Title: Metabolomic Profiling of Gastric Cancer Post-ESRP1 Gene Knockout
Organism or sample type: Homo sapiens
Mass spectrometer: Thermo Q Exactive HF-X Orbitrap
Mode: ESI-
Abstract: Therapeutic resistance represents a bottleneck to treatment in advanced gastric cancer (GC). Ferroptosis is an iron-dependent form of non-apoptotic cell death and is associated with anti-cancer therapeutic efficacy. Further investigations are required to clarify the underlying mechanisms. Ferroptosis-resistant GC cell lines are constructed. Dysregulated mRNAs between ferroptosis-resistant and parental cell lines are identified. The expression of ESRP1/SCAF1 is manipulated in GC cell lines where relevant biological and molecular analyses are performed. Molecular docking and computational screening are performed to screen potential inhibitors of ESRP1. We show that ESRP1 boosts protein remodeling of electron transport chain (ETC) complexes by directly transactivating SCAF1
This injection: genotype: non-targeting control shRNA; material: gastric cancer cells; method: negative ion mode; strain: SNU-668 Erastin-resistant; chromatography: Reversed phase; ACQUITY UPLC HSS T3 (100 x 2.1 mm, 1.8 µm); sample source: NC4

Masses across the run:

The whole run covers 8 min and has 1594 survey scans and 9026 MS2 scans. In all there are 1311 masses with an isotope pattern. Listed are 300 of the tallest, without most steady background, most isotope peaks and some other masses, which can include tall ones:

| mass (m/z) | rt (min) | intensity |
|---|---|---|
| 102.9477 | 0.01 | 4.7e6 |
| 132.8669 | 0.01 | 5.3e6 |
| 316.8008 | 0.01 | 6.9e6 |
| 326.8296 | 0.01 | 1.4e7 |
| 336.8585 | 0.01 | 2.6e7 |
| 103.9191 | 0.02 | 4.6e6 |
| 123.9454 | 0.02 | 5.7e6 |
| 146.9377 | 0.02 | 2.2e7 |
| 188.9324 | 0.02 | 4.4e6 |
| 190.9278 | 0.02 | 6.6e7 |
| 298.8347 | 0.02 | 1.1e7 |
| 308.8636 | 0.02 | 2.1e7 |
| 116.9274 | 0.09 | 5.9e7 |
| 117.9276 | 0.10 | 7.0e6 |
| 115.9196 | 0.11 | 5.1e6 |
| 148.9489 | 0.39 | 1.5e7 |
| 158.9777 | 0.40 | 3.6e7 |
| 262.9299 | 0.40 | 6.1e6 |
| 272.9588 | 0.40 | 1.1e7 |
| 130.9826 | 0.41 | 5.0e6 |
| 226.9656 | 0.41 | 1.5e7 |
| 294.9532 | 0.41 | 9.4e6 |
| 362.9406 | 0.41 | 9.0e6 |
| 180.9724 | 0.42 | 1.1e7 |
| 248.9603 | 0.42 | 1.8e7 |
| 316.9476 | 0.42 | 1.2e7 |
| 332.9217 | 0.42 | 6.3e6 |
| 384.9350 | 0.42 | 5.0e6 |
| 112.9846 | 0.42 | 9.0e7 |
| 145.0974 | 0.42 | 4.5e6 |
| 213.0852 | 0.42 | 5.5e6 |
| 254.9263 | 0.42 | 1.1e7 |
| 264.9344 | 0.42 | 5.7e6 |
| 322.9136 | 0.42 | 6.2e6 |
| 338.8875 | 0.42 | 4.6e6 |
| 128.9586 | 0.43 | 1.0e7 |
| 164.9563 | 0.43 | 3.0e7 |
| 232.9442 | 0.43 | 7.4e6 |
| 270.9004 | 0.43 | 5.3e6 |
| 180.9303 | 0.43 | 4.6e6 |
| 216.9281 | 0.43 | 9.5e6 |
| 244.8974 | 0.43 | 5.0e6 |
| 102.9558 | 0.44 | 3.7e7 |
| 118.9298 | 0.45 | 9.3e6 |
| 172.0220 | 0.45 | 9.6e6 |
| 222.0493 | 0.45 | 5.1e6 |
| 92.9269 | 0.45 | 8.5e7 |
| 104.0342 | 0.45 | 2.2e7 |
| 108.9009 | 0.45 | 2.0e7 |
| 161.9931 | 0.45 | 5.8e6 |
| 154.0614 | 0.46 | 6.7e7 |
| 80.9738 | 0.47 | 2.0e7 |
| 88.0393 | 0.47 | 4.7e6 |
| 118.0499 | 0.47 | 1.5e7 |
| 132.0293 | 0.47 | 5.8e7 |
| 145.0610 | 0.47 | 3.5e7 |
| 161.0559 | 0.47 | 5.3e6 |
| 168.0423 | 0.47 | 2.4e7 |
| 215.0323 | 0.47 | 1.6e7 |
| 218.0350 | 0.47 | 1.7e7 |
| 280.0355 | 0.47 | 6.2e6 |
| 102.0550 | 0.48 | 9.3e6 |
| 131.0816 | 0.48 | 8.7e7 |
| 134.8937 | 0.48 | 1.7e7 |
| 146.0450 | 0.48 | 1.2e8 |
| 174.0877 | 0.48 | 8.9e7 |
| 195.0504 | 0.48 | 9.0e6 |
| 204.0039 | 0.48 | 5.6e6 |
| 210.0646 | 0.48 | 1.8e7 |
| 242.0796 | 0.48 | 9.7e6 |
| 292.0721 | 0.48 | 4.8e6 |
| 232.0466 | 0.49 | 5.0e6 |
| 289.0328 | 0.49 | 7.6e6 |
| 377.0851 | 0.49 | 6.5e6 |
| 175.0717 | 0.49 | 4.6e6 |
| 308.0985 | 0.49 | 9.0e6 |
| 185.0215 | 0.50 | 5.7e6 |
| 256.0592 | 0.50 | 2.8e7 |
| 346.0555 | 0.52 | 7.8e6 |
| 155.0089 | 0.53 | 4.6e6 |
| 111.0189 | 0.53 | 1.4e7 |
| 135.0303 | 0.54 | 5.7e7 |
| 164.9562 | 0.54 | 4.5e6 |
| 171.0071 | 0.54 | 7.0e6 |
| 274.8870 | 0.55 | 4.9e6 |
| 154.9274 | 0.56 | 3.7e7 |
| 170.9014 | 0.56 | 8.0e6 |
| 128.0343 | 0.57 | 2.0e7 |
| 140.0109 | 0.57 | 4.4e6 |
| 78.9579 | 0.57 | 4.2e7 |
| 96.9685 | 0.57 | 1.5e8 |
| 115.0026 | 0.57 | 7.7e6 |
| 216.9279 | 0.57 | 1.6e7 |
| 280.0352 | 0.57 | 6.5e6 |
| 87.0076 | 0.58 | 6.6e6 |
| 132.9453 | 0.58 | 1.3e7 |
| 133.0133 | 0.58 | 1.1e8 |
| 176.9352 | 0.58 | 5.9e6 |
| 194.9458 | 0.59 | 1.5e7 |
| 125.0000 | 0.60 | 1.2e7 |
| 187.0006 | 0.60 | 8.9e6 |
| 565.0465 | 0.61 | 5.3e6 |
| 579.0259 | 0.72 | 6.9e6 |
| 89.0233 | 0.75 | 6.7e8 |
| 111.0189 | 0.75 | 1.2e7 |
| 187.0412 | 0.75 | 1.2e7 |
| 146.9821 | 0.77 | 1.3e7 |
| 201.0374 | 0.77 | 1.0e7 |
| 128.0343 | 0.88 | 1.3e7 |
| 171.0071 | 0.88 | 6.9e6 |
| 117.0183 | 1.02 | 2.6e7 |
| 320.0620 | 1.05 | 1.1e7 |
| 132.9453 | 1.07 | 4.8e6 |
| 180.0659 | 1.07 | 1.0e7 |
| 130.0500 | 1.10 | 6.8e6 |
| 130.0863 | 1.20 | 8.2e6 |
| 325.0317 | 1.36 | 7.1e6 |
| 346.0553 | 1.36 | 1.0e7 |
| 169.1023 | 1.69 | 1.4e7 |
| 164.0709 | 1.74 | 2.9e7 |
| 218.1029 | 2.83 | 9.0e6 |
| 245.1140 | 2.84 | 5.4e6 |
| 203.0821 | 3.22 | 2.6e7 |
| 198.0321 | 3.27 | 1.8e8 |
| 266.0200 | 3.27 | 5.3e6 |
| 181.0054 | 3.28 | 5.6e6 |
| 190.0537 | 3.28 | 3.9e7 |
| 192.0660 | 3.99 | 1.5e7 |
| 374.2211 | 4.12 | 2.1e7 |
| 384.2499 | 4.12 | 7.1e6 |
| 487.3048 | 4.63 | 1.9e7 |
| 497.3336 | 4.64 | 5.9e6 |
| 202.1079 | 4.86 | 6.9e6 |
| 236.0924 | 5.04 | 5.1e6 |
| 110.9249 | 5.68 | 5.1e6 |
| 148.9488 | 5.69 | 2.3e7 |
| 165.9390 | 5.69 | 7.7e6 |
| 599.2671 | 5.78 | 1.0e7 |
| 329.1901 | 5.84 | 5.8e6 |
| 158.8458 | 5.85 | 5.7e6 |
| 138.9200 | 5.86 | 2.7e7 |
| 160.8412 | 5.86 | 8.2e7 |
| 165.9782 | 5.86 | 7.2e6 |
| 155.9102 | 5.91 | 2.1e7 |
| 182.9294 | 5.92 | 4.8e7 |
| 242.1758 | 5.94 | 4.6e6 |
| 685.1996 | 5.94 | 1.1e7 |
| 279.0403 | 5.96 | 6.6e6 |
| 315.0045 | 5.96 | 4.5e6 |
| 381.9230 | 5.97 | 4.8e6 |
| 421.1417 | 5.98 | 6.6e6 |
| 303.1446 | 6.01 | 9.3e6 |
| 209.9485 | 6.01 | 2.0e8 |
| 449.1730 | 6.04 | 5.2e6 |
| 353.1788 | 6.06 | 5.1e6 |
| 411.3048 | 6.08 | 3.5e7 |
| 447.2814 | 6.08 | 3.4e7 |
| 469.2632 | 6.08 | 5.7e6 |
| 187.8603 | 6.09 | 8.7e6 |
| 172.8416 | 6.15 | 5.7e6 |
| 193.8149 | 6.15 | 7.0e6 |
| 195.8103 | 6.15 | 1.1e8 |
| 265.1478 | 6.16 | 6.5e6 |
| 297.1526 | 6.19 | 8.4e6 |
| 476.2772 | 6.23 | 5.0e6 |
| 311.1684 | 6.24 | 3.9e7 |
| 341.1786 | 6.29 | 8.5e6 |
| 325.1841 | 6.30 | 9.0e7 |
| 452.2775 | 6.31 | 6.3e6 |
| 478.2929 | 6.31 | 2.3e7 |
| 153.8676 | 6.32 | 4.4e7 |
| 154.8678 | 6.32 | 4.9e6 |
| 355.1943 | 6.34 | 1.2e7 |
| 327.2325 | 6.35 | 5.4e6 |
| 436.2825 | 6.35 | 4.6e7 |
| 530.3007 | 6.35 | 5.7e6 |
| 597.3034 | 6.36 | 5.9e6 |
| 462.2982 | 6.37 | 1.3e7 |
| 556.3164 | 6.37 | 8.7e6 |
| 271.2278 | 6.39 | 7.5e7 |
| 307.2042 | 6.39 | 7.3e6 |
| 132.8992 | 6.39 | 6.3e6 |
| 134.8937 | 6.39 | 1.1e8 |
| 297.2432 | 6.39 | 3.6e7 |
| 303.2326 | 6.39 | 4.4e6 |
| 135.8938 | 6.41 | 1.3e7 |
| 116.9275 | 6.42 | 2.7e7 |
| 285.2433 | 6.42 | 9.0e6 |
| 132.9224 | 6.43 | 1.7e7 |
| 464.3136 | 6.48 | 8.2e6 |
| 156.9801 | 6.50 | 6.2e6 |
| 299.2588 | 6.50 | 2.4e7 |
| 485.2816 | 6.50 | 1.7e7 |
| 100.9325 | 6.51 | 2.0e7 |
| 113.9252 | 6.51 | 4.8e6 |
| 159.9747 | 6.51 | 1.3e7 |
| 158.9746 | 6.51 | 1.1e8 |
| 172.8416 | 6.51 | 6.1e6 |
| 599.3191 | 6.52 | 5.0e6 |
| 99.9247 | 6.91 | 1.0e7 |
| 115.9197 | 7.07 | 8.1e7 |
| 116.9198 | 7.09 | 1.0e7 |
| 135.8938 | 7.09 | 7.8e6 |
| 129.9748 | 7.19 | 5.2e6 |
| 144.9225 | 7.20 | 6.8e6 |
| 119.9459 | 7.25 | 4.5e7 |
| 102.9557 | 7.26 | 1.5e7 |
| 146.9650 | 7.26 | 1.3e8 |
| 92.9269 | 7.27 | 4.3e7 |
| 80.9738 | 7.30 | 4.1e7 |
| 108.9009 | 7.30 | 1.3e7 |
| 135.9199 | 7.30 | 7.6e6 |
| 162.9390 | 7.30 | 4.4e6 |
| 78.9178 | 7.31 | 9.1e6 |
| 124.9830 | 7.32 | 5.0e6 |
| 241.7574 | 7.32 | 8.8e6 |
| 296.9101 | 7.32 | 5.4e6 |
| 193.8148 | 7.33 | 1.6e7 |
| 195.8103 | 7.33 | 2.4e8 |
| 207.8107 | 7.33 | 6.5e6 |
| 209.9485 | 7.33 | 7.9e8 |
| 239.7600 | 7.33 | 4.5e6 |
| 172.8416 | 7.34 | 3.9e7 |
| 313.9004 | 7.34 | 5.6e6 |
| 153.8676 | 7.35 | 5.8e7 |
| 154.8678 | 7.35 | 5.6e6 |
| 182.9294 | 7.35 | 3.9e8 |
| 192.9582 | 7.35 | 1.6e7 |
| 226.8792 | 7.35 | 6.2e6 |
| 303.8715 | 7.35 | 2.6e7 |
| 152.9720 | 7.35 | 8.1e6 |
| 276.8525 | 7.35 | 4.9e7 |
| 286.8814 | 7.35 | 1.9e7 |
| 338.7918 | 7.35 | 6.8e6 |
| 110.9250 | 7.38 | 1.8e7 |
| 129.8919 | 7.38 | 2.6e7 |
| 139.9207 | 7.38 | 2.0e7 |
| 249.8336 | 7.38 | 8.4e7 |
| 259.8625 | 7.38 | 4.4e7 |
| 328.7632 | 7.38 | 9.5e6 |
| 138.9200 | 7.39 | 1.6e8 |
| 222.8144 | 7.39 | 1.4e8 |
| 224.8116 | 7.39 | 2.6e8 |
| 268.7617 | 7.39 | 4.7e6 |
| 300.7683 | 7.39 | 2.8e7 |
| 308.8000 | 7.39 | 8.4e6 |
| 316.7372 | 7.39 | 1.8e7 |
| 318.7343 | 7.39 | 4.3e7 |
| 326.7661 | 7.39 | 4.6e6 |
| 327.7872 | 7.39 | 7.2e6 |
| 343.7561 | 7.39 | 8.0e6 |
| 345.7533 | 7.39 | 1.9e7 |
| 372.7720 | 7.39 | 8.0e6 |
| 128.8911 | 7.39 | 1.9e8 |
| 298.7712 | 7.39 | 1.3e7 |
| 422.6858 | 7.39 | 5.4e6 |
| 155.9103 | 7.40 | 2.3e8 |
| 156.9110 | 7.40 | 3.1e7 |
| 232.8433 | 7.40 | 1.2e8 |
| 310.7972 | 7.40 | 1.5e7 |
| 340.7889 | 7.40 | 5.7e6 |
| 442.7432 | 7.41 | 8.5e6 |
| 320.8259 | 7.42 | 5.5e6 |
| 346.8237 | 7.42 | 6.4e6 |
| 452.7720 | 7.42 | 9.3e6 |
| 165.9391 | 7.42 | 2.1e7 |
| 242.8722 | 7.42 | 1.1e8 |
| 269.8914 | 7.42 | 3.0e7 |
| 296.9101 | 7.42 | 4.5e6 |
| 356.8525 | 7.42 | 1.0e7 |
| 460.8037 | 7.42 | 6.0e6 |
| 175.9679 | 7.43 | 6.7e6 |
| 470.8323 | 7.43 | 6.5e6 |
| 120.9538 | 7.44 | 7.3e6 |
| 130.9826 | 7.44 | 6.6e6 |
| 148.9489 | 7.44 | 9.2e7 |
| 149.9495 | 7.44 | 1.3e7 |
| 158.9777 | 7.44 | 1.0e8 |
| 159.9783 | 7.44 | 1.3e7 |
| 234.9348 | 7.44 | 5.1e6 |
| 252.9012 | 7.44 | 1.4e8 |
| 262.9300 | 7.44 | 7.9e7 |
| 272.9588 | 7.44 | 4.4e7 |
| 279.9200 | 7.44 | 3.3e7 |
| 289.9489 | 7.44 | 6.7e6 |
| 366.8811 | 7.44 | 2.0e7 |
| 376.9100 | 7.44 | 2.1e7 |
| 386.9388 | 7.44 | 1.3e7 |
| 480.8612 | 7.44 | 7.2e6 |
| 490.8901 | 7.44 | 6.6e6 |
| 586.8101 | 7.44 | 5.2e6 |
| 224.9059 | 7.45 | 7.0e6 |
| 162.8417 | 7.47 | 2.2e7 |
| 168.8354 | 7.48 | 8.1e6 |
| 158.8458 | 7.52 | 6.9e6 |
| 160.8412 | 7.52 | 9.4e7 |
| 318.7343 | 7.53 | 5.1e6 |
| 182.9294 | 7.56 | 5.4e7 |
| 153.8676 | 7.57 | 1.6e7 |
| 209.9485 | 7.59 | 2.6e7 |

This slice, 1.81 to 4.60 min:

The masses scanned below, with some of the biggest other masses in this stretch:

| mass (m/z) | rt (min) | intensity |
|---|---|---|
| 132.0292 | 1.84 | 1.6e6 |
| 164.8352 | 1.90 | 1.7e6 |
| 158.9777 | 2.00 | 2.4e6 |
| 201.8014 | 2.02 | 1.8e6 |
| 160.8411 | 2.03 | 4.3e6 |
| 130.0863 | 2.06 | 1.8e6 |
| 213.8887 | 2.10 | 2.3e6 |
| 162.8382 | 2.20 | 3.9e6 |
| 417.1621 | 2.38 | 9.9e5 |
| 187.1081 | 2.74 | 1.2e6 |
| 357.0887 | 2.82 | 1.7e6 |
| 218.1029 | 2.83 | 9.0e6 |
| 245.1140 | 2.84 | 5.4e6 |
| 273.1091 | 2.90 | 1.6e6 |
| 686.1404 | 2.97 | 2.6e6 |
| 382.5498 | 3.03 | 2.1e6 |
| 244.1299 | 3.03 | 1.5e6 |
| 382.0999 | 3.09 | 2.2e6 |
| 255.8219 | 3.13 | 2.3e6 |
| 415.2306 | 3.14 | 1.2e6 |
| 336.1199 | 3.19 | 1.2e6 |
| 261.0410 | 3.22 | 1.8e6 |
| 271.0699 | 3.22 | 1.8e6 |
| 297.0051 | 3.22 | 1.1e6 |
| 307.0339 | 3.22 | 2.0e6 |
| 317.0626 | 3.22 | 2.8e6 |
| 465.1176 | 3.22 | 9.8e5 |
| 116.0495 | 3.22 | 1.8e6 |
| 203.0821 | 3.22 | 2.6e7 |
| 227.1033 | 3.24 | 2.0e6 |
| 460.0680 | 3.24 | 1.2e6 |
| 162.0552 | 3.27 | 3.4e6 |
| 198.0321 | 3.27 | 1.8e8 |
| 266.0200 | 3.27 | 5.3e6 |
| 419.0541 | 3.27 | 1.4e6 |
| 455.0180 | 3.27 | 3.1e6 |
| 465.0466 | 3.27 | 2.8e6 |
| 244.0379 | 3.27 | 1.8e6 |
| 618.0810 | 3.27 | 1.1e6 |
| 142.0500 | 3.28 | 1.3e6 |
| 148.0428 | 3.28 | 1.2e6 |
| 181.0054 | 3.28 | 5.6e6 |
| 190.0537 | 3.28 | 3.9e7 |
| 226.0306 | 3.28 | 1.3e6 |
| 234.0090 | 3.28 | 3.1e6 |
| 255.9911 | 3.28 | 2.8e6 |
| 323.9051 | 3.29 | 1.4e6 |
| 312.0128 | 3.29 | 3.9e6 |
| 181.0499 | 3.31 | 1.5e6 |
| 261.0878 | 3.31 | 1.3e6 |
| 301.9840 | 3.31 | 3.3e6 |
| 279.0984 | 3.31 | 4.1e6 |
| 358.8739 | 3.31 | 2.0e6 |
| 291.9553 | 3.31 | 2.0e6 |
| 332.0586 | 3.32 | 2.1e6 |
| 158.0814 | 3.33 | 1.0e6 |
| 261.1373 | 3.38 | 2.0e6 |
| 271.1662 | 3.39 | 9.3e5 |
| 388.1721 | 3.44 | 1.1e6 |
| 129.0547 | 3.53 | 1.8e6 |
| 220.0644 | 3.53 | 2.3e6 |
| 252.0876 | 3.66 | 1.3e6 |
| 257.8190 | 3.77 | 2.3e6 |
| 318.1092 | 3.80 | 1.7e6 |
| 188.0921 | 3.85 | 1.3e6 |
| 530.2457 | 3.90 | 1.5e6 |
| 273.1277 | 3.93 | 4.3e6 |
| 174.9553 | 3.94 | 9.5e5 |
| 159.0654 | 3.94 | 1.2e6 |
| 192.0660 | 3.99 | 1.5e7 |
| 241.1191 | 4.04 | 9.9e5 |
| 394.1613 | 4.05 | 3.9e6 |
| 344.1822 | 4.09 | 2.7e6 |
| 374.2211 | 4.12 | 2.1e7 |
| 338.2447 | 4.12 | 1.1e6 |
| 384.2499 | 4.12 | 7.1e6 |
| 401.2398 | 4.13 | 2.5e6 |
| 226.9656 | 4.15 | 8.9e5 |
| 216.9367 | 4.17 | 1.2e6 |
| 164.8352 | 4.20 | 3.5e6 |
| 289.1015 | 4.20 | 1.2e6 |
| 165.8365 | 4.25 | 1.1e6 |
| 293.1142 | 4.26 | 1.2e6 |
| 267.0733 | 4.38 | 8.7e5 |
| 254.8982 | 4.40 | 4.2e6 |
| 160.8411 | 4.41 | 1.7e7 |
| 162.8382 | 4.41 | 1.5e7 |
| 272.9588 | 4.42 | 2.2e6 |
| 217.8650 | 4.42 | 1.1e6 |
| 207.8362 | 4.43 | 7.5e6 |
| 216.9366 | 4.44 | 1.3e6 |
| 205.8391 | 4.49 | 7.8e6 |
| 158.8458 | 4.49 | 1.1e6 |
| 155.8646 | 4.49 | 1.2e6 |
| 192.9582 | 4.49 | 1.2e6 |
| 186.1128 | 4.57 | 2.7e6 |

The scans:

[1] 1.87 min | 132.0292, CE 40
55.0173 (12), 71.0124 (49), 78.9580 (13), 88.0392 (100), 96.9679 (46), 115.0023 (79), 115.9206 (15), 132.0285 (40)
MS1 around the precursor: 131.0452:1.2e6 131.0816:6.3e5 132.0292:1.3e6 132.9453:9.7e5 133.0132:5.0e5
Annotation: Mass differences fit NH3 to 115.0023, CO2 to 88.0392.

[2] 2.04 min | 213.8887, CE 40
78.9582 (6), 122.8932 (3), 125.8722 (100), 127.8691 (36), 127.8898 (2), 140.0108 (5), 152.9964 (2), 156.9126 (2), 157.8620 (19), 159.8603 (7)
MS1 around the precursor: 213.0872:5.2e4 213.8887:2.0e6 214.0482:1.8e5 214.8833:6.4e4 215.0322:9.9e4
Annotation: Reads as inorganic or metal-containing ion.

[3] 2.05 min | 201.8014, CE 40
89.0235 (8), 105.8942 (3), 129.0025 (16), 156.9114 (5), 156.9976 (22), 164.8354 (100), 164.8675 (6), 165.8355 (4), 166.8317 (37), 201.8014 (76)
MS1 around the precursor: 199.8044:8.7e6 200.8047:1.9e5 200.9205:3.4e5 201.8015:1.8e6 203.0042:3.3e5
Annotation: Reads as inorganic or metal-containing ion. This scan alone may not settle the call.

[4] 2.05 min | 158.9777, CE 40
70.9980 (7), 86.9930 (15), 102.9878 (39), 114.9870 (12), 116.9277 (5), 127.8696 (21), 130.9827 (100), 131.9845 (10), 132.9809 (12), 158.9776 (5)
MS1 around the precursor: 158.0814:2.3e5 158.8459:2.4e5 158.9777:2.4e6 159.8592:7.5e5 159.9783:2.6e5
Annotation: Mass differences fit CO to 130.9827, CO2 to 114.9870.

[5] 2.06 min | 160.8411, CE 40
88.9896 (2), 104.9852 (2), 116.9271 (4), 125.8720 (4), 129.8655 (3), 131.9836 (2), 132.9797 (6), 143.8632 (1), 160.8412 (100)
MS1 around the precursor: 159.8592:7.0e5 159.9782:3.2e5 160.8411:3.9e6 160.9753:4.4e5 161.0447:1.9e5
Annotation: Reads as inorganic or metal-containing ion.

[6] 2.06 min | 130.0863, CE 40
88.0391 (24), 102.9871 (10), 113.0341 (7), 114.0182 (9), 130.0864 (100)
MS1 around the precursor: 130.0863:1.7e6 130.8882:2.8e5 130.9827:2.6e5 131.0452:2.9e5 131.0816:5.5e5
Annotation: Ion C6H12NO2-, likely [M-H]- of C6H13NO2; structure open.

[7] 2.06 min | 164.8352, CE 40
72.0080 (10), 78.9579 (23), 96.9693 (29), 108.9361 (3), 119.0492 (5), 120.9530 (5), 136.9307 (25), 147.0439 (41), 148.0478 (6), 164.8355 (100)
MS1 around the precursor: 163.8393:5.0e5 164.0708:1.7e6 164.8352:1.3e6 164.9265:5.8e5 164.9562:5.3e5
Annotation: Reads as inorganic or metal-containing ion. This scan alone may not settle the call. The spectrum may be mixed.

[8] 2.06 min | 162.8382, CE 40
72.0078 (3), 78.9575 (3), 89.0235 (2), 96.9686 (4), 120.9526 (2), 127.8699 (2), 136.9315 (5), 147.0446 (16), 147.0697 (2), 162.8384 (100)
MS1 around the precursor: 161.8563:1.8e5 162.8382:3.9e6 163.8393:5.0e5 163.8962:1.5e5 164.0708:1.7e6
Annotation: Reads as inorganic or metal-containing ion. This scan alone may not settle the call.

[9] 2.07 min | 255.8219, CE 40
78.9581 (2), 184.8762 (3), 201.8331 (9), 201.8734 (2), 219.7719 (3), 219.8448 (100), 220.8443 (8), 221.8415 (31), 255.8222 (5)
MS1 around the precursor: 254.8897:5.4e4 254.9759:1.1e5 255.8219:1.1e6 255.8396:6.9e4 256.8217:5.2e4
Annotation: Reads as inorganic or metal-containing ion.

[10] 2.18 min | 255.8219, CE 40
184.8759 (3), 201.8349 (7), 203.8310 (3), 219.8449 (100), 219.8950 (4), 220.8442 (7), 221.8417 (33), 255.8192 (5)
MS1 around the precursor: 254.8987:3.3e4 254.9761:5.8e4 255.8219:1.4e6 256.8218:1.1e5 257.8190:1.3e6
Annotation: Reads as inorganic or metal-containing ion.

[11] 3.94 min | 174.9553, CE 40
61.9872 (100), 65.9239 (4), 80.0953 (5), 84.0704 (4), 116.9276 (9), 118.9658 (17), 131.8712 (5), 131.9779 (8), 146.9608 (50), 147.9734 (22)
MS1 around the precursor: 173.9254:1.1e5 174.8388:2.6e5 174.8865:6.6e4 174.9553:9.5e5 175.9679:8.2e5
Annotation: Reads as inorganic or metal-containing ion. This scan alone may not settle the call.

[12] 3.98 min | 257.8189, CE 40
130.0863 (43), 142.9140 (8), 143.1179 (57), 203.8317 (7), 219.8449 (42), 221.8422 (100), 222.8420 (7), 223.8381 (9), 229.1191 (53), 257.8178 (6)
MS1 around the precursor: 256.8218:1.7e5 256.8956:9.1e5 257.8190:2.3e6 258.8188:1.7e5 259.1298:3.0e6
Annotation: Reads as inorganic or metal-containing ion.

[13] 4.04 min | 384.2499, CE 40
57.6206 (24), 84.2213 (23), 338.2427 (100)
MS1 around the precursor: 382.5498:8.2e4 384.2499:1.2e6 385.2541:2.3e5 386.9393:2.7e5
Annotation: Ion formula C19H34N3O5-; adduct and structure open. This scan alone may not settle the call.
Peaks:
338.2427 C18H32N3O3- loss of CH2O2

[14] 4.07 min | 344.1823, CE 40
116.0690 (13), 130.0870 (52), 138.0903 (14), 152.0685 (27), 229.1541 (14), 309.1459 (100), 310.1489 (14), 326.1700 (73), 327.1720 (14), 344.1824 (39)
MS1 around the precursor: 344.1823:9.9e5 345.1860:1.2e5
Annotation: Ion C15H26N3O6-, likely [M-H]- of C15H27N3O6; structure open. Likely class: Polypeptides.
Structure candidates for C15H27N3O6 [M-H]-, most likely first:
Asp-Leu-Val, CC(C)CC(NC(=O)C(N)CC(=O)O)C(=O)NC(C(=O)O)C(C)C 8%
Asp-Val-Ile, CCC(C)C(NC(=O)C(NC(=O)C(N)CC(=O)O)C(C)C)C(=O)O 7%
Asp-Val-Leu, CC(C)CC(NC(=O)C(NC(=O)C(N)CC(=O)O)C(C)C)C(=O)O 6%
Asp-Ile-Val, CCC(C)C(NC(=O)C(N)CC(=O)O)C(=O)NC(C(=O)O)C(C)C 4%
none of these 75%
Peaks:
130.0870 C6H12NO2-
229.1541 C11H21N2O3-
326.1700 C15H24N3O5- loss of H2O
344.1824 precursor

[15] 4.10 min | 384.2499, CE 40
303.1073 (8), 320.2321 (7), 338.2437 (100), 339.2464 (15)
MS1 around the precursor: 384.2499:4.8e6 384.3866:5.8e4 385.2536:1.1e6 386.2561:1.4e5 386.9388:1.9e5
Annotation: Ion formula C19H34N3O5-; adduct and structure open.

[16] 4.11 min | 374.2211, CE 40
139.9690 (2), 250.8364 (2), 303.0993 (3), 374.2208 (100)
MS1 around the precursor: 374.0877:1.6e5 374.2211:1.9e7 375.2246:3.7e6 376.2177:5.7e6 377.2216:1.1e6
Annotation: Appears at about the same time as scan 13, and together they fit one molecule, C18H33N3O3, as [M+HCOO]- there and [M+Cl]- here. The ion is then C18H33ClN3O3-.

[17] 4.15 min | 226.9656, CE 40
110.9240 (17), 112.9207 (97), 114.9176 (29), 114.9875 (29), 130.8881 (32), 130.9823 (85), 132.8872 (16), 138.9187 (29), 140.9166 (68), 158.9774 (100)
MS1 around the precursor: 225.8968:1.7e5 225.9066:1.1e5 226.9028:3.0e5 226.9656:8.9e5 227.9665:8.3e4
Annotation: Reads as inorganic or metal-containing ion.

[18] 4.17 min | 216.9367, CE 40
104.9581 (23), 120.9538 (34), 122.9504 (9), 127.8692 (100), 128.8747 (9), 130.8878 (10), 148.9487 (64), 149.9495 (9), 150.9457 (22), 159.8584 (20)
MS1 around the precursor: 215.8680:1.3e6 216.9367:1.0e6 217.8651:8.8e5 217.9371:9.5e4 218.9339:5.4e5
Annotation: Reads as inorganic or metal-containing ion.

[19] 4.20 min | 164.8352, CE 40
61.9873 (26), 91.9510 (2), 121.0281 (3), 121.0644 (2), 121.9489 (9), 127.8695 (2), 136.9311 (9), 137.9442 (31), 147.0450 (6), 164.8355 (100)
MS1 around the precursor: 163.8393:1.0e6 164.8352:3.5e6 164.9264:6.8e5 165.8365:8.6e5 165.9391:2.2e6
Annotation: Reads as inorganic or metal-containing ion.

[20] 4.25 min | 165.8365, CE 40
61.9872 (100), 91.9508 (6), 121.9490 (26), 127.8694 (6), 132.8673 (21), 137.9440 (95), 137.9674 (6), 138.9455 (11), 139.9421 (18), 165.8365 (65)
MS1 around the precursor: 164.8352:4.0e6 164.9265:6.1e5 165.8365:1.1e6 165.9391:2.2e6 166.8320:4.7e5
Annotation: Reads as inorganic or metal-containing ion. The spectrum may be mixed.

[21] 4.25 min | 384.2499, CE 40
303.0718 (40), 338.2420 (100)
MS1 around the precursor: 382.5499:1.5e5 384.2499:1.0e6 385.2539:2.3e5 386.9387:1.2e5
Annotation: Ion formula C19H34N3O5-; adduct and structure open. This scan alone may not settle the call.
Peaks:
338.2420 C18H32N3O3- loss of CH2O2

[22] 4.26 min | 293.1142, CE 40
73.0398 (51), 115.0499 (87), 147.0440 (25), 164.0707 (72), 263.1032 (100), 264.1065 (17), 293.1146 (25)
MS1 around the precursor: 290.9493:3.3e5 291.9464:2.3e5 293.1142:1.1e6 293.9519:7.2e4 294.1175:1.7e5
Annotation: Ion formula C14H17N2O5-; adduct and structure open. Likely class: Carboxylic acids and derivatives.
Peaks:
73.0398 C2H5N2O-
115.0499 C4H7N2O2-
147.0440 C9H7O2-
164.0707 C9H10NO2-
293.1146 precursor

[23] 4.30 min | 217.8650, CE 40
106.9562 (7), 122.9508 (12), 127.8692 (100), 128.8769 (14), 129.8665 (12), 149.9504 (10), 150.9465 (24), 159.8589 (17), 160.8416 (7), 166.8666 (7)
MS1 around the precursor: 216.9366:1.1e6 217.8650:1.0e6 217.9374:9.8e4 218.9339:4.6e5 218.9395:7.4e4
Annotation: Reads as inorganic or metal-containing ion.

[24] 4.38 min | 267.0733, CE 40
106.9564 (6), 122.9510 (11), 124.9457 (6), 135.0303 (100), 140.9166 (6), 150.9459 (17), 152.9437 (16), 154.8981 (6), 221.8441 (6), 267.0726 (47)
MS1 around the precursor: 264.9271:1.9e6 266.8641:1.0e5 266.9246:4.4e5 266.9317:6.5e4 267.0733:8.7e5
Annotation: Likely Inosine, O=c1nc[nH]c2c1ncn2C1OC(CO)C(O)C1O (C10H12N4O5, [M-H]-). Likely class: Purine nucleosides.
Structure candidates for C10H12N4O5 [M-H]-, most likely first:
Inosine, O=c1nc[nH]c2c1ncn2C1OC(CO)C(O)C1O 76%
none of these 24%
Peaks:
135.0303 C5H3N4O-
267.0726 precursor

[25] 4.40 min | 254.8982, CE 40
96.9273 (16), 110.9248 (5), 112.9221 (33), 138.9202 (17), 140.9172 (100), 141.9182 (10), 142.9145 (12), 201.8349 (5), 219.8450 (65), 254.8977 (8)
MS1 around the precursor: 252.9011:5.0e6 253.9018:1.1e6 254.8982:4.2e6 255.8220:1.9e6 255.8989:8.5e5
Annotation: Reads as inorganic or metal-containing ion.

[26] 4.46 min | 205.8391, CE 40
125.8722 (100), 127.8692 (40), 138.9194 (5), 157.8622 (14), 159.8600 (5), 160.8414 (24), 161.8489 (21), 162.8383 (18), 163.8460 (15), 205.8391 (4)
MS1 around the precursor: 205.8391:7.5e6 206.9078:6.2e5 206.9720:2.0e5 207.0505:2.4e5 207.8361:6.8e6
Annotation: Reads as inorganic or metal-containing ion.

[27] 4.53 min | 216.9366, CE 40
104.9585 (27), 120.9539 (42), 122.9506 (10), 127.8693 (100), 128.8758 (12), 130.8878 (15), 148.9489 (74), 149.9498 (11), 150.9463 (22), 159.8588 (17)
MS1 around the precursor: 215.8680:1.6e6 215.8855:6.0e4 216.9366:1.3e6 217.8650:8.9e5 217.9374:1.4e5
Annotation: Reads as inorganic or metal-containing ion.

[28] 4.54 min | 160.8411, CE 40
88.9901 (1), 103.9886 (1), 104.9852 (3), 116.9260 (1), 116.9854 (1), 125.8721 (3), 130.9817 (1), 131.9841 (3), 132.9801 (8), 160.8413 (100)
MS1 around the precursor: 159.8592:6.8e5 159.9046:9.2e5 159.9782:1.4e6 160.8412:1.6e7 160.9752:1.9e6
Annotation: Reads as inorganic or metal-containing ion.

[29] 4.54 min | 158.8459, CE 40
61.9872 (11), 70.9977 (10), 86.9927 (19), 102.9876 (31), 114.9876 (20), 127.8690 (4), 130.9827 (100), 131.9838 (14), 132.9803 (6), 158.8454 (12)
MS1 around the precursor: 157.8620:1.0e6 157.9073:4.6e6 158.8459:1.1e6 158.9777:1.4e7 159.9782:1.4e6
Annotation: Reads as inorganic or metal-containing ion. This scan alone may not settle the call. The spectrum may be mixed.

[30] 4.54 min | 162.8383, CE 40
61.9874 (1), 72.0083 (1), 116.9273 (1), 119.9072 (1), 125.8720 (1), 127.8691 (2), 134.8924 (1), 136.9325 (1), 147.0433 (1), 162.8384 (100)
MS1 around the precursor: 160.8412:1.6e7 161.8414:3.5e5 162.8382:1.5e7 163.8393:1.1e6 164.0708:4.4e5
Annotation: Reads as inorganic or metal-containing ion.

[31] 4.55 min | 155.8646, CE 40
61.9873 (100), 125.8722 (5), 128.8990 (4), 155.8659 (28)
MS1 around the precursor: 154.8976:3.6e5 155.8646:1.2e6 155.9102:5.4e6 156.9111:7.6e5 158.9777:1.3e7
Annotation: Reads as inorganic or metal-containing ion. The spectrum may be mixed.

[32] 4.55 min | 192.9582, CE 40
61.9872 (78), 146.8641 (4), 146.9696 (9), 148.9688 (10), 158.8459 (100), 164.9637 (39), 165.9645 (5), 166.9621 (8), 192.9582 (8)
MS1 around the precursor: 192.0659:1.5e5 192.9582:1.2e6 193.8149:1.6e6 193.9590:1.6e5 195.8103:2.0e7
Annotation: Reads as inorganic or metal-containing ion.

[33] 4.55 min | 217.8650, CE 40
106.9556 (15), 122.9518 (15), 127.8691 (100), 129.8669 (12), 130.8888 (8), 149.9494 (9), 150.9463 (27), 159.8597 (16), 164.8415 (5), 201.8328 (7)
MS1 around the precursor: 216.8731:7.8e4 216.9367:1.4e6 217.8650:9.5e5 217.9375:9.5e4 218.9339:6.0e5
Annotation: Reads as inorganic or metal-containing ion.

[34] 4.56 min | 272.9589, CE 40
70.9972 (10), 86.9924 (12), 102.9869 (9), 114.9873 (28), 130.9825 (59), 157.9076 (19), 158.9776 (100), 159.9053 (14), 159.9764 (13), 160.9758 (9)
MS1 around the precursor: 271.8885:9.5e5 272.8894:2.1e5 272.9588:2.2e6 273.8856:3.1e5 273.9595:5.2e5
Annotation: Reads as inorganic or metal-containing ion.

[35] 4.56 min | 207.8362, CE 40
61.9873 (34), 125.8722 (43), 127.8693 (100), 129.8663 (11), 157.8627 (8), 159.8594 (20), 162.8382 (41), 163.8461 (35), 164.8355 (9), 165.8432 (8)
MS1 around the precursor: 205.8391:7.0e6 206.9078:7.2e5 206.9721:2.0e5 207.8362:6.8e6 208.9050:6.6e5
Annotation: Reads as inorganic or metal-containing ion.

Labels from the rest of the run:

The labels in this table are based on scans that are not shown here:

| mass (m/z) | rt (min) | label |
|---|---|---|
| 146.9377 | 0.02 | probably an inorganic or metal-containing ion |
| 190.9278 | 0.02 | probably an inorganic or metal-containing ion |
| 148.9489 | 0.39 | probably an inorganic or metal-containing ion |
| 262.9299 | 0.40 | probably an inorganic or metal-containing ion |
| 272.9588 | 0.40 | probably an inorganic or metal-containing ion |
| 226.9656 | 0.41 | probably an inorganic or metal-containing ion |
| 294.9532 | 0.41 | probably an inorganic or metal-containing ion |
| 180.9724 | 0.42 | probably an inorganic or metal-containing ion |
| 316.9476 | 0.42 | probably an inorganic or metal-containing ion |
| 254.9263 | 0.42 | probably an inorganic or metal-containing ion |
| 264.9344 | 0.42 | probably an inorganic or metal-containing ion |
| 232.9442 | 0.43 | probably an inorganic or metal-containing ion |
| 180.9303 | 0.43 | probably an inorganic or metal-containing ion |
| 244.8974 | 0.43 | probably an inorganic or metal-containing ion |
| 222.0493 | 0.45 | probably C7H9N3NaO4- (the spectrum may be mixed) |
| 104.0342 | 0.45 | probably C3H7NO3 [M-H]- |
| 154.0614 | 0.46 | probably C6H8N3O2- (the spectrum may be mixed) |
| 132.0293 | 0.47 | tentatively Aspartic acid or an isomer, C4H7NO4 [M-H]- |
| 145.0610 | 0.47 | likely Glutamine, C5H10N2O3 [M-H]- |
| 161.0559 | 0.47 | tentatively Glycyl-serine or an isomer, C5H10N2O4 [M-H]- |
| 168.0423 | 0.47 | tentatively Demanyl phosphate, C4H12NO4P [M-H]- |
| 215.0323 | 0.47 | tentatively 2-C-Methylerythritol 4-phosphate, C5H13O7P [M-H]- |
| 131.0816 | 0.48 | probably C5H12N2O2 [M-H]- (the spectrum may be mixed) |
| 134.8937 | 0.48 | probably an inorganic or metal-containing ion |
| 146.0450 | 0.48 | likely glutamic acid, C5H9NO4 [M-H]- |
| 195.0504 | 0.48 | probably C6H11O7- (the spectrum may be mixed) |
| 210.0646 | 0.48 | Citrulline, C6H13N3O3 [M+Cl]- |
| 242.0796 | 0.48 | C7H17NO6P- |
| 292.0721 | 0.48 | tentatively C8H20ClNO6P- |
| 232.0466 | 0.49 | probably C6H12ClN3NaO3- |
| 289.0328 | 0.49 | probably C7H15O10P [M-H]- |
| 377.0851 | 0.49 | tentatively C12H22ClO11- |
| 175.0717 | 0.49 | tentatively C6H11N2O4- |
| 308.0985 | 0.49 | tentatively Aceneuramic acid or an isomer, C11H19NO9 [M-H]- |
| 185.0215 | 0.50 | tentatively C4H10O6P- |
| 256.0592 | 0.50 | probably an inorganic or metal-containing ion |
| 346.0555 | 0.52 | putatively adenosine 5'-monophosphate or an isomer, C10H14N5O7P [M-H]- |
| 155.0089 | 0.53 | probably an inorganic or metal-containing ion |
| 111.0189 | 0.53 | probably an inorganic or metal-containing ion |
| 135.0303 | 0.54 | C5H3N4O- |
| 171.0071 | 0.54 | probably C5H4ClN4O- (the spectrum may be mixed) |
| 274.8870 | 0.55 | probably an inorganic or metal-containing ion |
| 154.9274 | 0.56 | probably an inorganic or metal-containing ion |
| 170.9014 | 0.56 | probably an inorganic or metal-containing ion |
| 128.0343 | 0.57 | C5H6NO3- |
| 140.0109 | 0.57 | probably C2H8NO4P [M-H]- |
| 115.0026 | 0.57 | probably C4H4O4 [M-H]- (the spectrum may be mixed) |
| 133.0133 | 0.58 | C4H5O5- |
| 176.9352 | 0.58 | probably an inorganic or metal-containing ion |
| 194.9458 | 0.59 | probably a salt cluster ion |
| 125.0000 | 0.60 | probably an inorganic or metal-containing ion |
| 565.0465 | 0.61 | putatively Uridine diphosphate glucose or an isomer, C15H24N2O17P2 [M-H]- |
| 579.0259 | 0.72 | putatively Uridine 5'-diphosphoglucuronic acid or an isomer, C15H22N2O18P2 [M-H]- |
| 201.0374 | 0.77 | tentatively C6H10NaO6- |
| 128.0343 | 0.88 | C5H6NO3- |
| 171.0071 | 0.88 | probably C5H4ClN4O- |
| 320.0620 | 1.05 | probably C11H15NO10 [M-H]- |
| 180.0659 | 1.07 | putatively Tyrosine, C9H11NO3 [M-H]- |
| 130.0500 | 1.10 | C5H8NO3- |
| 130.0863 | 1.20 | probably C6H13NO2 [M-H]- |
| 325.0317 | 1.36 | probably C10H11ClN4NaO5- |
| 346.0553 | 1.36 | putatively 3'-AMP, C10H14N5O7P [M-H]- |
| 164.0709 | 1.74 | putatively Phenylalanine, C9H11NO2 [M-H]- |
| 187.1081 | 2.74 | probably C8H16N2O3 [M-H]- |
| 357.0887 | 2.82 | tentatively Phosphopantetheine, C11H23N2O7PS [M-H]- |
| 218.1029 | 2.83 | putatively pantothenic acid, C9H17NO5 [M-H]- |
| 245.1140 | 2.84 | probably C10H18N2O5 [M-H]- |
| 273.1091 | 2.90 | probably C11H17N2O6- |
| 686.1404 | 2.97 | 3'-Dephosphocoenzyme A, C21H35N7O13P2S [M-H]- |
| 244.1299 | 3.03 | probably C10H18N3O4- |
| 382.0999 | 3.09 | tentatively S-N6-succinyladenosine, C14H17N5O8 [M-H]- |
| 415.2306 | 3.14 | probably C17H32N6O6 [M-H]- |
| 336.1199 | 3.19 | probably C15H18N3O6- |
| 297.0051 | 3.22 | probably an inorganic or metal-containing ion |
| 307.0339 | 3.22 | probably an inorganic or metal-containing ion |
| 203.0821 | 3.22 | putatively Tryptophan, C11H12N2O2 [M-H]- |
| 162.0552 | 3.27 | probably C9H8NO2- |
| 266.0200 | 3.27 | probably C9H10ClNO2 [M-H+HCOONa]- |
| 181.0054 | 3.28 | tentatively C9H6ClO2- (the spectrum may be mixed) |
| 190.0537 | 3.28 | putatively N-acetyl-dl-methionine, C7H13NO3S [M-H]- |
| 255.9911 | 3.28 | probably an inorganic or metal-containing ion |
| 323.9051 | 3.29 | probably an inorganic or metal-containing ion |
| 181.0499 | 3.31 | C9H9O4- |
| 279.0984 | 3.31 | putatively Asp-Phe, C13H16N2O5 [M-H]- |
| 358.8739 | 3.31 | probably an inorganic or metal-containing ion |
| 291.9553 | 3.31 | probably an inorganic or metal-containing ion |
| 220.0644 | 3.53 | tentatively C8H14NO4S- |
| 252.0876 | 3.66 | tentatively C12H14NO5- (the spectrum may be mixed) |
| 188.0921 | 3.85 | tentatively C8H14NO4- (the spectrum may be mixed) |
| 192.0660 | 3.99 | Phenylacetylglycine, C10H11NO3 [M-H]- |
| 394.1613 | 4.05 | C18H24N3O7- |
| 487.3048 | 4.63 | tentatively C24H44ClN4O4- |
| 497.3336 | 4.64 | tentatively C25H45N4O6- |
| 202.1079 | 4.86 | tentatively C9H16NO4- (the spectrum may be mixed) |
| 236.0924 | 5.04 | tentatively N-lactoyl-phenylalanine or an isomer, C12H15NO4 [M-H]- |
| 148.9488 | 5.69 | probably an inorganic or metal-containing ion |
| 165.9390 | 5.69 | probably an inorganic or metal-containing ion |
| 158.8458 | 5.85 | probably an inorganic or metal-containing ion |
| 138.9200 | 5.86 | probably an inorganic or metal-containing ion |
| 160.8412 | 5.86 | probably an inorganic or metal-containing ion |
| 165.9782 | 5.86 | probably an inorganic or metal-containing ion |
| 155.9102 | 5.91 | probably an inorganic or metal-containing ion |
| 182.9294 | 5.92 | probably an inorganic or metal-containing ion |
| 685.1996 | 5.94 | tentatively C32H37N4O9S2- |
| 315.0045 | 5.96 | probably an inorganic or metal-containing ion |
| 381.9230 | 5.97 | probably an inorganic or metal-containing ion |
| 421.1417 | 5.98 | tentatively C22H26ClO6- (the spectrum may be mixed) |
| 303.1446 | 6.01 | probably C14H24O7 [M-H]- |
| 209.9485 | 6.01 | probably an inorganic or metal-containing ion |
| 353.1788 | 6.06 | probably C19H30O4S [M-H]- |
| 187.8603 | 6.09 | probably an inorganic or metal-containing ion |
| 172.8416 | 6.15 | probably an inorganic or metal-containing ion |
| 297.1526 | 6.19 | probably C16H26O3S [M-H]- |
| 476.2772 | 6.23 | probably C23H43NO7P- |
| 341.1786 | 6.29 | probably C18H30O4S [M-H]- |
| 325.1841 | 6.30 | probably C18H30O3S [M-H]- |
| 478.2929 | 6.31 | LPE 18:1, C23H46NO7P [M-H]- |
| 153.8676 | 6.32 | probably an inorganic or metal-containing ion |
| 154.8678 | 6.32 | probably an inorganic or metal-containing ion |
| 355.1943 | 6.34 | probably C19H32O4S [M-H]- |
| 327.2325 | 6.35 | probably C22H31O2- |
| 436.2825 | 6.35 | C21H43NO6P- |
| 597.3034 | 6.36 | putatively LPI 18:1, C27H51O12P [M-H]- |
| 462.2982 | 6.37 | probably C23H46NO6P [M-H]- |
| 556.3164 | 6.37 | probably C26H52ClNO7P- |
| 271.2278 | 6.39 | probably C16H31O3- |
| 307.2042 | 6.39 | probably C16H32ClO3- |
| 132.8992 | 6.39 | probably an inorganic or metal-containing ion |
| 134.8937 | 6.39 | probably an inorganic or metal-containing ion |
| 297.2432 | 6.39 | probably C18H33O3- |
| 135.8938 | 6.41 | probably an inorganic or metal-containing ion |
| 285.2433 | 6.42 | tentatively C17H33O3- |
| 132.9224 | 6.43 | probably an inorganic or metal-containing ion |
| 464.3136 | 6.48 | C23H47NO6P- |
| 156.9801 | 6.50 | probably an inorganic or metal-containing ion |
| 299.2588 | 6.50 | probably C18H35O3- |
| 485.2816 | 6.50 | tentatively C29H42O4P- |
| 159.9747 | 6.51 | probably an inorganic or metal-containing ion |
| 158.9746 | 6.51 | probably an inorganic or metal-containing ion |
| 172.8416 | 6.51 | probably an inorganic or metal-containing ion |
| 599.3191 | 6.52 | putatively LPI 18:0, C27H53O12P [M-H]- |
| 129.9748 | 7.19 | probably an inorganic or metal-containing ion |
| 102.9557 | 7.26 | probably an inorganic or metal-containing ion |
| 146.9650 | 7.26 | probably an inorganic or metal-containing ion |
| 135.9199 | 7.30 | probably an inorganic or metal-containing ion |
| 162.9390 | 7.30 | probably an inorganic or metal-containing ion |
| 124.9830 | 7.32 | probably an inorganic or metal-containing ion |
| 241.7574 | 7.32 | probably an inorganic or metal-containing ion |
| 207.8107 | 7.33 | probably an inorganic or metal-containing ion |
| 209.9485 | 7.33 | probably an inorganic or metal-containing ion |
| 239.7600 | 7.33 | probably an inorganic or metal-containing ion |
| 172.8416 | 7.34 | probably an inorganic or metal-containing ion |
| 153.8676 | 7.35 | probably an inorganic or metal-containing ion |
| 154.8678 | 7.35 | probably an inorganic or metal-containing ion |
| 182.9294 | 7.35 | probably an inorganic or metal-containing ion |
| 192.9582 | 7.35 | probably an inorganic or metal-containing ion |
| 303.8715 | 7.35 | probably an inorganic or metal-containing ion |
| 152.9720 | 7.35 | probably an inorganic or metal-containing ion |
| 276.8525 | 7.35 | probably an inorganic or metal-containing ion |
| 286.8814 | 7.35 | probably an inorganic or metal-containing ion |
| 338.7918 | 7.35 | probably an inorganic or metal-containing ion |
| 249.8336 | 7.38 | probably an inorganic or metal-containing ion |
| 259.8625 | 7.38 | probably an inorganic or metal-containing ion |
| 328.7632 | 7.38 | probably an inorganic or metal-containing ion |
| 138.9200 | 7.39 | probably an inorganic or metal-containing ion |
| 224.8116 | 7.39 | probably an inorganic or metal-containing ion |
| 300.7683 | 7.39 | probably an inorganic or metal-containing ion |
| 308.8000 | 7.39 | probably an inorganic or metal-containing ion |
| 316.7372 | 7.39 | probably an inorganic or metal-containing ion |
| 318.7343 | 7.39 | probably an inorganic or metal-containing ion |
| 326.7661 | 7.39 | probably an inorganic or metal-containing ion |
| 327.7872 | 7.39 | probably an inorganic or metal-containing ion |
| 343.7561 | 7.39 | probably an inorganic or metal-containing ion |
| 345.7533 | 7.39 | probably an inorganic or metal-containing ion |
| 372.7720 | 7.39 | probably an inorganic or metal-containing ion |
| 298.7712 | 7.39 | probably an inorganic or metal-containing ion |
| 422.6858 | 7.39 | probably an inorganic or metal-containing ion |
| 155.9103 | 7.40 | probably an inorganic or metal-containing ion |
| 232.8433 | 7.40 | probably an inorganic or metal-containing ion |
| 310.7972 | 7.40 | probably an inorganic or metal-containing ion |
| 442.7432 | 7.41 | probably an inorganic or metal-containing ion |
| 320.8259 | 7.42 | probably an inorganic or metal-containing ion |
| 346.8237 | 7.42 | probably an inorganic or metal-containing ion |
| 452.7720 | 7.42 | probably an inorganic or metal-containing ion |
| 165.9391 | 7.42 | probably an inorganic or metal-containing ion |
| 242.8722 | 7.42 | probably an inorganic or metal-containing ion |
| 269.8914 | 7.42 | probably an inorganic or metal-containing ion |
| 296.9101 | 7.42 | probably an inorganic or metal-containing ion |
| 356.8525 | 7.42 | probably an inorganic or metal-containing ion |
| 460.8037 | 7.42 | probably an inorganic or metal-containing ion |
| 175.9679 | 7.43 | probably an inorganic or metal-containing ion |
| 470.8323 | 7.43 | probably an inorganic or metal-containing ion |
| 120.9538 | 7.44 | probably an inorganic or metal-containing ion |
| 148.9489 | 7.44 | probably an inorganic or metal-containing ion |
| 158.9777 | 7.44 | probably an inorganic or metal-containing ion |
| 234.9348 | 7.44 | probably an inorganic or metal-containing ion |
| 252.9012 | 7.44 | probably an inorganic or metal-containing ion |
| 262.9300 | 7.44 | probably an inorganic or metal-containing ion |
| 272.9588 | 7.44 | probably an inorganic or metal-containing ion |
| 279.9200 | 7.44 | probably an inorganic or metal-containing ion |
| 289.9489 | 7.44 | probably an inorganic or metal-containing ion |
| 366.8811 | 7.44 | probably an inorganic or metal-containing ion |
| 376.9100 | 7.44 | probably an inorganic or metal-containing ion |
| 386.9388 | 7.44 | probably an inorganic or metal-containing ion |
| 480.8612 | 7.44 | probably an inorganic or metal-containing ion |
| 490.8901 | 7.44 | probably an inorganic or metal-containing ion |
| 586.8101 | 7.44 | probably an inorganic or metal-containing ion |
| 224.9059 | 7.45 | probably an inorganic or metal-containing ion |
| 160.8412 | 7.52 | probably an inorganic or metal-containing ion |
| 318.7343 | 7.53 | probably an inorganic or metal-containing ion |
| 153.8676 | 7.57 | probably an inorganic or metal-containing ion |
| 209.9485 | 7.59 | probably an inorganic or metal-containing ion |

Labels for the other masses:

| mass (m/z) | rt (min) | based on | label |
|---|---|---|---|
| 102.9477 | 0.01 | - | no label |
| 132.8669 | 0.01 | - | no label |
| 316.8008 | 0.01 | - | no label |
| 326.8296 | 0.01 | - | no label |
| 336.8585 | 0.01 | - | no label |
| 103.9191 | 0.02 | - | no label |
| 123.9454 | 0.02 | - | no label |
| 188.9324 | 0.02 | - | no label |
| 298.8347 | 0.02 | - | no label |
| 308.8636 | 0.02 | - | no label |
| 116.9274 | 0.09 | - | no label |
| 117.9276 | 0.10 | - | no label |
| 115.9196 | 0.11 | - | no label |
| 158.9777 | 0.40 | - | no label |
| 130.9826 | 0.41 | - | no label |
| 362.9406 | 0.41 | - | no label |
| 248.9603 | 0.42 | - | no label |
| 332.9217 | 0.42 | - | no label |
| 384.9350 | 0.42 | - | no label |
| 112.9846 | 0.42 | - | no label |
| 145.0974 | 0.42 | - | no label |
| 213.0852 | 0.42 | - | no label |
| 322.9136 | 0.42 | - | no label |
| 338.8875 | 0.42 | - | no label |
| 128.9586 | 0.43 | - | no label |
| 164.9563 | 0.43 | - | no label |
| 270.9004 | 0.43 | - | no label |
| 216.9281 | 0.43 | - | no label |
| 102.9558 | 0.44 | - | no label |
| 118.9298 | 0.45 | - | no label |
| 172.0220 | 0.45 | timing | probably [M-H+HCOONa]- of the molecule that gives 104.0342 (C3H7NO3) |
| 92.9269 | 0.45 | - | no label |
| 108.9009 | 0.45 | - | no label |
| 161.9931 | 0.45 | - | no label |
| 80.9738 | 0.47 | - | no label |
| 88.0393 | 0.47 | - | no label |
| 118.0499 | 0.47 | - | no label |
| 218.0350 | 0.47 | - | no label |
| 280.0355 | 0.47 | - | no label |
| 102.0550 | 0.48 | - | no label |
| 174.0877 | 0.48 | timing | probably [M-H]- of the molecule that gives 210.0646 (Citrulline) |
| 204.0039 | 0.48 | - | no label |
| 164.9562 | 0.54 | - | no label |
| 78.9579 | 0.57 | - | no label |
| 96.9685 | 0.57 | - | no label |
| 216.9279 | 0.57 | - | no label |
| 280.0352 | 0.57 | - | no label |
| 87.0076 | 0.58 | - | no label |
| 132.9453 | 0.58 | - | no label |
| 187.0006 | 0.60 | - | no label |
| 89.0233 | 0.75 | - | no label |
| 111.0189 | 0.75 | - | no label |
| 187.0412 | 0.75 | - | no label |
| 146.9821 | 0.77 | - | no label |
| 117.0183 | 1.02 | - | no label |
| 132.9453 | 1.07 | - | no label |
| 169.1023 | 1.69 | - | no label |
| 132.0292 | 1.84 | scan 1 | no label |
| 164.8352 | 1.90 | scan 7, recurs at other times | probably an inorganic or metal-containing ion (perhaps background, or a peak's tail) |
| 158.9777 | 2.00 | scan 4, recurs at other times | no label (perhaps background, or a peak's tail) |
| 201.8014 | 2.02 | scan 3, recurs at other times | probably an inorganic or metal-containing ion (perhaps background, or a peak's tail) |
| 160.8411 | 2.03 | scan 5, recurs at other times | probably an inorganic or metal-containing ion (perhaps background, or a peak's tail) |
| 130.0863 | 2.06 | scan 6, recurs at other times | probably C6H13NO2 [M-H]- (perhaps background, or a peak's tail) |
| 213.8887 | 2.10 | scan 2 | probably an inorganic or metal-containing ion |
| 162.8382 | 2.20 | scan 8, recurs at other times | probably an inorganic or metal-containing ion (perhaps background, or a peak's tail) |
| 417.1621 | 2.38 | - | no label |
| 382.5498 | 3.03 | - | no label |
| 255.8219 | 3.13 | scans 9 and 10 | probably an inorganic or metal-containing ion |
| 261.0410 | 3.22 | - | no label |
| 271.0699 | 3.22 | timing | probably [M-H+HCOONa]- of the molecule that gives 203.0821 (putatively Tryptophan) |
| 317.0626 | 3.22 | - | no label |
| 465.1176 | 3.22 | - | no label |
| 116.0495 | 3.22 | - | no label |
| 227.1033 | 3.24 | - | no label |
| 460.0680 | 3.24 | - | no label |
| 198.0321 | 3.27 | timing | probably [M-H]- of the molecule that gives 266.0200 (C9H10ClNO2) |
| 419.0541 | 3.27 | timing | probably [2M+Na-2H]- of the molecule that gives 266.0200 (C9H10ClNO2) |
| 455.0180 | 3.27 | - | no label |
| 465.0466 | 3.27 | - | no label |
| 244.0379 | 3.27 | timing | probably [M+HCOO]- of the molecule that gives 266.0200 (C9H10ClNO2) |
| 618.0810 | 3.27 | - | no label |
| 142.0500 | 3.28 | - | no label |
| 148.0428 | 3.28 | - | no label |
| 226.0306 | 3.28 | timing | probably [M+Cl]- of the molecule that gives 190.0537 (putatively N-acetyl-dl-methionine) |
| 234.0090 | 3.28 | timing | probably [M+Cl]- of the molecule that gives 266.0200 (C9H10ClNO2) |
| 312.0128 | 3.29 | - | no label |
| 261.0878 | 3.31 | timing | probably [M-H-H2O]- of the molecule that gives 279.0984 (putatively Asp-Phe) |
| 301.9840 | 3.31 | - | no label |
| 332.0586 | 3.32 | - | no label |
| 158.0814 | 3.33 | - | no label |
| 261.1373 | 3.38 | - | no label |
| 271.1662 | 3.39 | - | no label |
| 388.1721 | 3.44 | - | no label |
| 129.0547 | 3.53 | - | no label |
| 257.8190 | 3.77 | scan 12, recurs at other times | probably an inorganic or metal-containing ion (perhaps background, or a peak's tail) |
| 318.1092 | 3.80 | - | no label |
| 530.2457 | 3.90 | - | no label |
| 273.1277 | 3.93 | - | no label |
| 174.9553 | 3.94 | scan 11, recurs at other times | probably an inorganic or metal-containing ion (perhaps background, or a peak's tail) |
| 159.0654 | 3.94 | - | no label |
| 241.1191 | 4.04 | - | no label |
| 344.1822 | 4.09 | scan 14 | probably C15H27N3O6 [M-H]- |
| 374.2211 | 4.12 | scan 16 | tentatively C18H33ClN3O3-, which with 338.2447, 384.2499 and 401.2398 fits [M+Cl]- of C18H33N3O3 |
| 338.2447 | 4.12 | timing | probably [M-H]- of the molecule that gives 374.2211 (tentatively C18H33N3O3) |
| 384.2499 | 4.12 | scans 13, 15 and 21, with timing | probably [M+HCOO]- of the molecule that gives 374.2211 (tentatively C18H33N3O3) |
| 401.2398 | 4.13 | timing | probably [M+NO3]- of the molecule that gives 374.2211 (tentatively C18H33N3O3) |
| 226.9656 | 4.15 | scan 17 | probably an inorganic or metal-containing ion |
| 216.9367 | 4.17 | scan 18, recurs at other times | probably an inorganic or metal-containing ion (perhaps background, or a peak's tail) |
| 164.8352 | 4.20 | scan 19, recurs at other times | probably an inorganic or metal-containing ion (perhaps background, or a peak's tail) |
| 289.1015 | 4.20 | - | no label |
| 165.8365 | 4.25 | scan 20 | probably an inorganic or metal-containing ion |
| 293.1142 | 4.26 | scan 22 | C14H17N2O5- |
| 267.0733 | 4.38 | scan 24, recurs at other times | likely Inosine, C10H12N4O5 [M-H]- (perhaps background, or a peak's tail) |
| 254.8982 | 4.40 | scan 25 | probably an inorganic or metal-containing ion |
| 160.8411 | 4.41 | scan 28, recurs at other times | probably an inorganic or metal-containing ion (perhaps background, or a peak's tail) |
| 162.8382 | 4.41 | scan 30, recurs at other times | probably an inorganic or metal-containing ion (perhaps background, or a peak's tail) |
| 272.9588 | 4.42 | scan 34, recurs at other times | probably an inorganic or metal-containing ion (perhaps background, or a peak's tail) |
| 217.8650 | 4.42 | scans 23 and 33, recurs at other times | probably an inorganic or metal-containing ion (perhaps background, or a peak's tail) |
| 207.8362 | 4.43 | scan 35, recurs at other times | probably an inorganic or metal-containing ion (perhaps background, or a peak's tail) |
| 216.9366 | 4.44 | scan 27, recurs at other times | probably an inorganic or metal-containing ion (perhaps background, or a peak's tail) |
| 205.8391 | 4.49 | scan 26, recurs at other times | probably an inorganic or metal-containing ion (perhaps background, or a peak's tail) |
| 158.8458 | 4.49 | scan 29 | probably an inorganic or metal-containing ion |
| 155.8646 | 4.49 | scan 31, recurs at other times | probably an inorganic or metal-containing ion (perhaps background, or a peak's tail) |
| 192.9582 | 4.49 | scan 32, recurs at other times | probably an inorganic or metal-containing ion (perhaps background, or a peak's tail) |
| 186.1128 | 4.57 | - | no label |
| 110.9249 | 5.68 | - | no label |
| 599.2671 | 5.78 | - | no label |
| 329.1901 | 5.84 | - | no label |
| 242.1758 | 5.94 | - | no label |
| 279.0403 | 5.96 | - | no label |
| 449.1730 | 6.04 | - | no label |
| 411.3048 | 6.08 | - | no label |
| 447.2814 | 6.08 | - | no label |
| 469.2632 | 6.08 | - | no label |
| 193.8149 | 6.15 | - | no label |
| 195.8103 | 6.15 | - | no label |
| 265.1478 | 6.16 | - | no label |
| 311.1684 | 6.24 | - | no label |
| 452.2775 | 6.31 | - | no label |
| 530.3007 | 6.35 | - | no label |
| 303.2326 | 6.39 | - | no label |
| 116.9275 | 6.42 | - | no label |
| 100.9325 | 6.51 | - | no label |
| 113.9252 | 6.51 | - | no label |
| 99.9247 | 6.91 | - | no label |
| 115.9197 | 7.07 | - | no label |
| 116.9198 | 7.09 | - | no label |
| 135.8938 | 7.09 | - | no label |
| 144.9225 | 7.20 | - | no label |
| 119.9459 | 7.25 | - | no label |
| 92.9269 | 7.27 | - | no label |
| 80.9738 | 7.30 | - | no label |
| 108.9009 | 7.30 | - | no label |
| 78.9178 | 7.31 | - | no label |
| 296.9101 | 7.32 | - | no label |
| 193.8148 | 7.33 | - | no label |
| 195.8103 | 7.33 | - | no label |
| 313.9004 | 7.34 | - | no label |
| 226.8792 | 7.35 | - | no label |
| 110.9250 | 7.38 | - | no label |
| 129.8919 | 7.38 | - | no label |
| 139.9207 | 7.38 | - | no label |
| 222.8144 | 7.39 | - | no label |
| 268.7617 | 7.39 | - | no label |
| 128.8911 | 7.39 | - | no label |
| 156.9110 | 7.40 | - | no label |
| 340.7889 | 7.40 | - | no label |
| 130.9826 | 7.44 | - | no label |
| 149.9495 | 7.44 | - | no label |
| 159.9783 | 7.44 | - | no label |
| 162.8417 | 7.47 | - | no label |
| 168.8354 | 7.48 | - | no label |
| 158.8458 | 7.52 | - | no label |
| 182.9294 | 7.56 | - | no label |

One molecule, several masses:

- At 0.45 min, 2 masses probably come from one molecule, C3H7NO3: 104.0342 [M-H]- and 172.0220 [M-H+HCOONa]-.
- At 0.48 min, 2 masses probably come from one molecule, Citrulline (C6H13N3O3): 210.0646 [M+Cl]- and 174.0877 [M-H]-.
- At 3.22 min, 2 masses probably come from one molecule, putatively Tryptophan (C11H12N2O2): 203.0821 [M-H]- and 271.0699 [M-H+HCOONa]-.
- At 3.27 min, 5 masses probably come from one molecule, C9H10ClNO2: 266.0200 [M-H+HCOONa]-, 198.0321 [M-H]-, 244.0379 [M+HCOO]-, 234.0090 [M+Cl]- and 419.0541 [2M+Na-2H]-.
- At 3.28 min, 2 masses probably come from one molecule, putatively N-acetyl-dl-methionine (C7H13NO3S): 190.0537 [M-H]- and 226.0306 [M+Cl]-.
- At 3.31 min, 2 masses probably come from one molecule, putatively Asp-Phe (C13H16N2O5): 279.0984 [M-H]- and 261.0878 [M-H-H2O]-.
- At 4.12 min, 4 masses probably come from one molecule, C18H33N3O3: 374.2211 [M+Cl]-, 338.2447 [M-H]-, 384.2499 [M+HCOO]- and 401.2398 [M+NO3]-.